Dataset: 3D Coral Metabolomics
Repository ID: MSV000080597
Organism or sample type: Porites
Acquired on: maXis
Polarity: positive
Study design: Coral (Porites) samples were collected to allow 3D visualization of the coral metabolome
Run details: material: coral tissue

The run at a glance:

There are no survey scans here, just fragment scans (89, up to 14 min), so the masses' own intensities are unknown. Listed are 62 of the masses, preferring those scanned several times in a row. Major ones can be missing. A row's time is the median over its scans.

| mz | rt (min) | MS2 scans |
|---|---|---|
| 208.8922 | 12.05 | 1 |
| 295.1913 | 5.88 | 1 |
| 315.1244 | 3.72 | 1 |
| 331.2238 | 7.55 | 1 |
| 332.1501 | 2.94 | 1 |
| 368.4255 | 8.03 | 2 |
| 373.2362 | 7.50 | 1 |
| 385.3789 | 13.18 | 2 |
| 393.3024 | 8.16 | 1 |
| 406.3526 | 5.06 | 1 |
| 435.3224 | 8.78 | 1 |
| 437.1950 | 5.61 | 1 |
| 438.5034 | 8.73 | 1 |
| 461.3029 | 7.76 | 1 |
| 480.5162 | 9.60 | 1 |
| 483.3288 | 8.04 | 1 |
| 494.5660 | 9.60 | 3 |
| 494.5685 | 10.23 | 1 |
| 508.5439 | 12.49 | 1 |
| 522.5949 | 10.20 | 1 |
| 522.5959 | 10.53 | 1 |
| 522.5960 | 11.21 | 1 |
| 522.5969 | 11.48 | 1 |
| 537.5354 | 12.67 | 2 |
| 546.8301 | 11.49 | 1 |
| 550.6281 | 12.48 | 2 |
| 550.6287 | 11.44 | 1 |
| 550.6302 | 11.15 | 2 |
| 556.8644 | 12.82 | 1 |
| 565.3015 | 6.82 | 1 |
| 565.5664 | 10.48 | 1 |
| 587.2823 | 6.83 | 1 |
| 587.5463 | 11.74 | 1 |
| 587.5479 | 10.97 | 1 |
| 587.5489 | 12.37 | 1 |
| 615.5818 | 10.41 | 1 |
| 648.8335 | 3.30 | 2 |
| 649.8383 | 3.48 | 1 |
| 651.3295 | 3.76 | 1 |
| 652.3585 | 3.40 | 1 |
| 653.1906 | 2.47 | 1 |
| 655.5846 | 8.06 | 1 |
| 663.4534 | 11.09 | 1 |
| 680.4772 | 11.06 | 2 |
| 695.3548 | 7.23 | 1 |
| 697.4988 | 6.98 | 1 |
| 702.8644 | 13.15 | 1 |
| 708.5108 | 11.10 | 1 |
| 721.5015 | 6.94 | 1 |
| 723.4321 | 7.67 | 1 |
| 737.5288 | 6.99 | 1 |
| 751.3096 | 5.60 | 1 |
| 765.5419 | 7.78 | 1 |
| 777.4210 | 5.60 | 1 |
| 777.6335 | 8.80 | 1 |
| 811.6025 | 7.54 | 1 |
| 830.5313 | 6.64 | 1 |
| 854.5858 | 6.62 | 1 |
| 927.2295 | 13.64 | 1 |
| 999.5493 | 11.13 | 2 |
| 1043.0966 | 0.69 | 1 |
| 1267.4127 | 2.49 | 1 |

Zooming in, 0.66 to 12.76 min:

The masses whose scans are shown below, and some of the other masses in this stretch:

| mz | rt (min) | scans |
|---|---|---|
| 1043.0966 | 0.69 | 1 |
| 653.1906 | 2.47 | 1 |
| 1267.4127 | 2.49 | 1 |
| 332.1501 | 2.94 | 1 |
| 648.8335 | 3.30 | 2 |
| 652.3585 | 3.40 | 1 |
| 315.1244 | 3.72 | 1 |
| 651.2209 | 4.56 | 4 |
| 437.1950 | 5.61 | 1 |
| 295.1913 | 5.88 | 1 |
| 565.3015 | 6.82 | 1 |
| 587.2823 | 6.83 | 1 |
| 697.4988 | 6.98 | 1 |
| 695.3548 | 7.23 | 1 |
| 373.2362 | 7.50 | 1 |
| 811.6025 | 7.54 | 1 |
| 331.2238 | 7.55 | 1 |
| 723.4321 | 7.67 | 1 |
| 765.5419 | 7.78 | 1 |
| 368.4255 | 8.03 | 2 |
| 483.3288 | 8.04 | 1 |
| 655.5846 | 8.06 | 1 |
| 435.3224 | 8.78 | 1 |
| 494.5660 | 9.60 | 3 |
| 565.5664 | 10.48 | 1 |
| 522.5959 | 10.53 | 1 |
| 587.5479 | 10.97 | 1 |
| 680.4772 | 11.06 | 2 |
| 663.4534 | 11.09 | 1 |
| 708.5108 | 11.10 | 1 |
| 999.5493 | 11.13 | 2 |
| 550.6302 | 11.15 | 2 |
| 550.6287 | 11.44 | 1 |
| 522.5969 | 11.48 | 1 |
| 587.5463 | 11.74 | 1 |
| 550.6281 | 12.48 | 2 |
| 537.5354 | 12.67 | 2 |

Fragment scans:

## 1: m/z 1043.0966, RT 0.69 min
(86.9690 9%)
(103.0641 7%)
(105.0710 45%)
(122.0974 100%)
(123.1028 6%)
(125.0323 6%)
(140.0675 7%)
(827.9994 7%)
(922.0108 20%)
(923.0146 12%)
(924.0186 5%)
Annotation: By mass alone: 122.0974 C8H12N+, 105.0710 C8H9+. Formula: undetermined. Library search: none.

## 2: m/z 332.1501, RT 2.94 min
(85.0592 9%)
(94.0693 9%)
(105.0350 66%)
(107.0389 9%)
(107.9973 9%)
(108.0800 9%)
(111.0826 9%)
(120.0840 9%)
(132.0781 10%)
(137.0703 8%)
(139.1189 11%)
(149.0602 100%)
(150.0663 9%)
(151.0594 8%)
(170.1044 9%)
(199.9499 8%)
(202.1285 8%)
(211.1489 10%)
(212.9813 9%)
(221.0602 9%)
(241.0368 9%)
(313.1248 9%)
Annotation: Ion formula probably C18H22NO5+. (p = 0.89).
Peak assignments:
108.0800 = C7H10N+
149.0602 = C9H9O2+
151.0594 = C5H11O5+
211.1489 = C16H19+
221.0602 = C15H9O2+

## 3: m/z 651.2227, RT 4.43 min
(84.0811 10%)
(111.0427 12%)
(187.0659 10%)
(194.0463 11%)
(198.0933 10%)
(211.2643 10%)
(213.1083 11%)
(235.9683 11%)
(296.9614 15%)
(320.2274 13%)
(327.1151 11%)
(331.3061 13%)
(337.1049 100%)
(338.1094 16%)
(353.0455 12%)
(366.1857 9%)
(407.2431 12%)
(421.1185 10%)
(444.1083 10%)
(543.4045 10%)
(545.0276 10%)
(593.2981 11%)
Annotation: Neutral losses: C12H20O10 to 327.1151. By mass alone: 84.0811 C5H10N+. Formula: undetermined. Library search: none.

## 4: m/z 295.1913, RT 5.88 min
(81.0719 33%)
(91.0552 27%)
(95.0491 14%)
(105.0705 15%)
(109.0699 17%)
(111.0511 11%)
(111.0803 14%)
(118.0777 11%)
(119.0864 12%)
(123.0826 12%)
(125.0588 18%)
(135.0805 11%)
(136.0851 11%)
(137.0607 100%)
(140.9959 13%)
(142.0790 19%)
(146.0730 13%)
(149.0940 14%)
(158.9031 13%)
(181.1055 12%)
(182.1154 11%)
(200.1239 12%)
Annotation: Ion formula probably C17H27O4+. (p = 0.80).
Peak assignments:
91.0552 = C7H7+
95.0491 = C6H7O+
105.0705 = C8H9+
111.0803 = C7H11O+
119.0864 = C9H11+
125.0588 = C7H9O2+
135.0805 = C9H11O+
137.0607 = C8H9O2+

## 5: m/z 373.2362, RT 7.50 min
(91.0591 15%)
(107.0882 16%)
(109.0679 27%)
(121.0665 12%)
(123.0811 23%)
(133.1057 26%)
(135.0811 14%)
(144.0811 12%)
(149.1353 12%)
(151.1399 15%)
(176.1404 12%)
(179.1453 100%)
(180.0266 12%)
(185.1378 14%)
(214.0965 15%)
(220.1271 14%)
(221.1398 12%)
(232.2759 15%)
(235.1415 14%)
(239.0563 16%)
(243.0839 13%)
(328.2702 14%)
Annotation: Ion formula probably C23H33O4+. Some main peaks are unassigned, so the spectrum may be mixed.

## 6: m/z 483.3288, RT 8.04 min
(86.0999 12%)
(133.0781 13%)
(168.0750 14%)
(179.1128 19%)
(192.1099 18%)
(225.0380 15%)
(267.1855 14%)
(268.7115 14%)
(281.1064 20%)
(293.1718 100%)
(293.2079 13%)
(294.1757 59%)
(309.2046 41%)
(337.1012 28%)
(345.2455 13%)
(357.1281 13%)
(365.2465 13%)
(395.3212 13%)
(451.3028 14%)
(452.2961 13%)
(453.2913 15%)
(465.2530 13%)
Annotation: Neutral losses: CH4O to 451.3028. Formula: undetermined. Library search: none.

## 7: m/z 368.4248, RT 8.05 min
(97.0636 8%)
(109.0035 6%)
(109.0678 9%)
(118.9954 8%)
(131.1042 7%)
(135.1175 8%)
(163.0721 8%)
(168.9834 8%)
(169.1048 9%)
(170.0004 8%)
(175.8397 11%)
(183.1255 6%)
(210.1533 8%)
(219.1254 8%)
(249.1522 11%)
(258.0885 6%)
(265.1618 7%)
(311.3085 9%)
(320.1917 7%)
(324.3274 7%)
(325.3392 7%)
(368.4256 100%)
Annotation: Ion formula probably C25H54N+.

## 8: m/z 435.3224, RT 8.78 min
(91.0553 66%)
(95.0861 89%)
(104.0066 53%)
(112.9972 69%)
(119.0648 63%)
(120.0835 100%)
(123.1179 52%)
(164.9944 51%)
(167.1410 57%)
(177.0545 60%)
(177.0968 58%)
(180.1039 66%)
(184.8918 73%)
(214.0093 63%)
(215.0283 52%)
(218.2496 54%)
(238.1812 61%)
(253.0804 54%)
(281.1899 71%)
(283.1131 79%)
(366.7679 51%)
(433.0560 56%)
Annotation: Ion formula probably C30H43O2+. The call may need more than this one scan. Some main peaks are unassigned, so the spectrum may be mixed.

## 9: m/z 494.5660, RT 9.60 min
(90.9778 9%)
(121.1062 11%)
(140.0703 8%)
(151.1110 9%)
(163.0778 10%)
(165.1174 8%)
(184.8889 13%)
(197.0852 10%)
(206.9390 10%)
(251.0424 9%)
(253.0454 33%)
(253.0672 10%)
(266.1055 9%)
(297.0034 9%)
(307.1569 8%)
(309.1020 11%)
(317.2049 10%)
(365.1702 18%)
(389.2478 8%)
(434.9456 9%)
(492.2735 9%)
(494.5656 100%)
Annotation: Ion formula probably C34H72N+. A better scan would help confirm this. Some main peaks are unassigned, so the spectrum may be mixed.

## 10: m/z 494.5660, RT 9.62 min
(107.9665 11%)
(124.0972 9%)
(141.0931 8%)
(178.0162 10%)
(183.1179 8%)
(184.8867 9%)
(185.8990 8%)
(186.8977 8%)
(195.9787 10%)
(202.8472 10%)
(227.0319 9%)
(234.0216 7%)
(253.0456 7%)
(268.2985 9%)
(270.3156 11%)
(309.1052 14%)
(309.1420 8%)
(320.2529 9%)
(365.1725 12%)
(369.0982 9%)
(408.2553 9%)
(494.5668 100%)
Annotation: Ion formula probably C34H72N+.

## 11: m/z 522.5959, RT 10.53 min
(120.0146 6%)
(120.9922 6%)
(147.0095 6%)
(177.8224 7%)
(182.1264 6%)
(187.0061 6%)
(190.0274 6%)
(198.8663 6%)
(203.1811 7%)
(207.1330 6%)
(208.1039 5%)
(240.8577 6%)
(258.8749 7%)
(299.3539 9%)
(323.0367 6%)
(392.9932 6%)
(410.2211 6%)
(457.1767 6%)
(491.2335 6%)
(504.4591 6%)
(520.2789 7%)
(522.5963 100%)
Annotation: Ion formula probably C36H76N+.

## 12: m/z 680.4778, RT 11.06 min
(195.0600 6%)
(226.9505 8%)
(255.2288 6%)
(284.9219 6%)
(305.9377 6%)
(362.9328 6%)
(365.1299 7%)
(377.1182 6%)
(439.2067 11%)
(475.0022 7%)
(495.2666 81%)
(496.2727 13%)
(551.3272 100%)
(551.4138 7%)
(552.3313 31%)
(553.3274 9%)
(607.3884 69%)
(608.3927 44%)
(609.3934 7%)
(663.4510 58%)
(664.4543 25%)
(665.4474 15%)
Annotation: Ion formula probably C42H67NO4P+. (p = 0.75). Class: Organic phosphoric acids and derivatives.
Peak assignments:
439.2067 = C26H32O4P+
495.2666 = C30H40O4P+
551.3272 = C34H48O4P+
607.3884 = C38H56O4P+ (C4H11N lost)
663.4510 = C42H64O4P+ (NH3 lost)

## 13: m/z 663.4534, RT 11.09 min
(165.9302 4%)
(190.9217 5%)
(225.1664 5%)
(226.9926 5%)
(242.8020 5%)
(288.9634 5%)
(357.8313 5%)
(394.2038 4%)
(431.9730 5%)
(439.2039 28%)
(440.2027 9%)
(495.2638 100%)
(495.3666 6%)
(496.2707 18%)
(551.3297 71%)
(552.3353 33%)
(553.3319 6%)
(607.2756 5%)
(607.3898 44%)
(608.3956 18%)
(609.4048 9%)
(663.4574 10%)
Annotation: Level 3: C42H63O4P | [M+H]+ | Tris(2,4-di-tert-butylphenyl)phosphate or isomer | c1(OP(=O)(Oc2ccc(C(C)(C)C)cc2C(C)(C)C)Oc2ccc(C(C)(C)C)cc2C(C)(C)C)ccc(C(C)(C)C)cc1C(C)(C)C.
Peak assignments:
439.2039 = C26H32O4P+
495.2638 = C30H40O4P+
551.3297 = C34H48O4P+
607.3898 = C38H56O4P+ (C4H8 lost)
663.4574 = C42H64O4P+ (precursor)

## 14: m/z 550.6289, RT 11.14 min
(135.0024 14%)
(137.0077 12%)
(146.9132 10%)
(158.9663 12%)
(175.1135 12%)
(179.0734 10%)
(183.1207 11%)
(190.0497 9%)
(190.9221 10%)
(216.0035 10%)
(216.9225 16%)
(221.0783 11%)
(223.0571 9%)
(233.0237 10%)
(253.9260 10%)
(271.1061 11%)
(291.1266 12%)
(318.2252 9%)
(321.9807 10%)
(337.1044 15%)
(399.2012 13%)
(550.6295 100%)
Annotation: Ion formula probably C38H80N+. Some main peaks are unassigned, so the spectrum may be mixed.

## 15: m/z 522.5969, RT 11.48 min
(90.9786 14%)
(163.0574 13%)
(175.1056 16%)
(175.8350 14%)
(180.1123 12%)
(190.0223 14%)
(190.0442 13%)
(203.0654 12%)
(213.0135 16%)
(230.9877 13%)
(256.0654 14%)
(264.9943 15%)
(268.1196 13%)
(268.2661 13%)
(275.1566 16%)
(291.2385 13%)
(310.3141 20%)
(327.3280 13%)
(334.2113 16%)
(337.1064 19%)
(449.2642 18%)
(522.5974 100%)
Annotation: Ion formula probably C36H76N+. Some main peaks are unassigned, so the spectrum may be mixed.

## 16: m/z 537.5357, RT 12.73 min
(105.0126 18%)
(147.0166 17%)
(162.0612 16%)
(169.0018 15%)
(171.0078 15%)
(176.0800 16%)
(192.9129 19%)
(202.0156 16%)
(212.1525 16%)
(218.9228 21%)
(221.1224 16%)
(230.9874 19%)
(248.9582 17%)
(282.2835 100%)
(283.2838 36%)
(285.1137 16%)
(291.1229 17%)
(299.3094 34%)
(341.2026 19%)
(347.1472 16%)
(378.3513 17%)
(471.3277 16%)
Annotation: Ion formula probably C34H69N2O2+. A better scan would help confirm this. Some main peaks are unassigned, so the spectrum may be mixed.

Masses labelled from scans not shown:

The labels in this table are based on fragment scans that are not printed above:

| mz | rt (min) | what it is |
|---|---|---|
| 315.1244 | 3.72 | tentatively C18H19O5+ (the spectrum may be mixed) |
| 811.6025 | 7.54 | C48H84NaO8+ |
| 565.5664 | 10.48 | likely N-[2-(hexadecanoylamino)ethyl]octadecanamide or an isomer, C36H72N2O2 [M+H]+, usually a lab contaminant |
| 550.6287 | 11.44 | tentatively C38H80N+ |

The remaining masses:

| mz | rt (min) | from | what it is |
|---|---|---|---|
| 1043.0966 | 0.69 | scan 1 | unknown |
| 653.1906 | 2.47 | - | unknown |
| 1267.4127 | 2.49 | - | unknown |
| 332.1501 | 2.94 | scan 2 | tentatively C18H22NO5+ |
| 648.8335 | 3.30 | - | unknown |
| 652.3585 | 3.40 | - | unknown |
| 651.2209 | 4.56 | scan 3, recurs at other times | unknown (perhaps background, or a peak's tail) |
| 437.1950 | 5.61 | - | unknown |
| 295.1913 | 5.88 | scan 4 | tentatively C17H27O4+ |
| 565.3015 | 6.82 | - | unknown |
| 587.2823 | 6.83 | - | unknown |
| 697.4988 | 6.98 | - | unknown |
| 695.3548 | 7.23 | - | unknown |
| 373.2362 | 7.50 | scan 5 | tentatively C23H33O4+ (the spectrum may be mixed) |
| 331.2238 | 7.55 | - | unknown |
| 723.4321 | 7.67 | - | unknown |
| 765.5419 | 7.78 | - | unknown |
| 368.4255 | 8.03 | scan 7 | tentatively C25H54N+ |
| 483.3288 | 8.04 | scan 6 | unknown |
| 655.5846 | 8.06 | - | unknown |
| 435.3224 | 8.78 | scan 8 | tentatively C30H43O2+ (the spectrum may be mixed) |
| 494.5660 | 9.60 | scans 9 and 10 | tentatively C34H72N+ (the spectrum may be mixed) |
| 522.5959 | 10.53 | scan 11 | tentatively C36H76N+ |
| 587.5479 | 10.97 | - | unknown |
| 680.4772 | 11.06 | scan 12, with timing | probably [M+NH4]+ of the molecule that gives 663.4534 (tentatively Tris(2,4-di-tert-butylphenyl)phosphate or an isomer), usually a lab contaminant |
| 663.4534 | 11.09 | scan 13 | tentatively Tris(2,4-di-tert-butylphenyl)phosphate or an isomer, C42H63O4P [M+H]+, usually a lab contaminant |
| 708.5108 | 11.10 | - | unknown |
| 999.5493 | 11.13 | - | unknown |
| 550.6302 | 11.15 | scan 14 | tentatively C38H80N+ (the spectrum may be mixed) |
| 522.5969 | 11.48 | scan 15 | tentatively C36H76N+ (the spectrum may be mixed) |
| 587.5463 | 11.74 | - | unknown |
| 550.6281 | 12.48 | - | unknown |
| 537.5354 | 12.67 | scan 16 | tentatively C34H69N2O2+ (the spectrum may be mixed) |

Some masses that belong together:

- At 11.09 min, 2 masses probably come from one molecule, tentatively Tris(2,4-di-tert-butylphenyl)phosphate or an isomer (C42H63O4P), usually a lab contaminant: 663.4534 [M+H]+ and 680.4772 [M+NH4]+.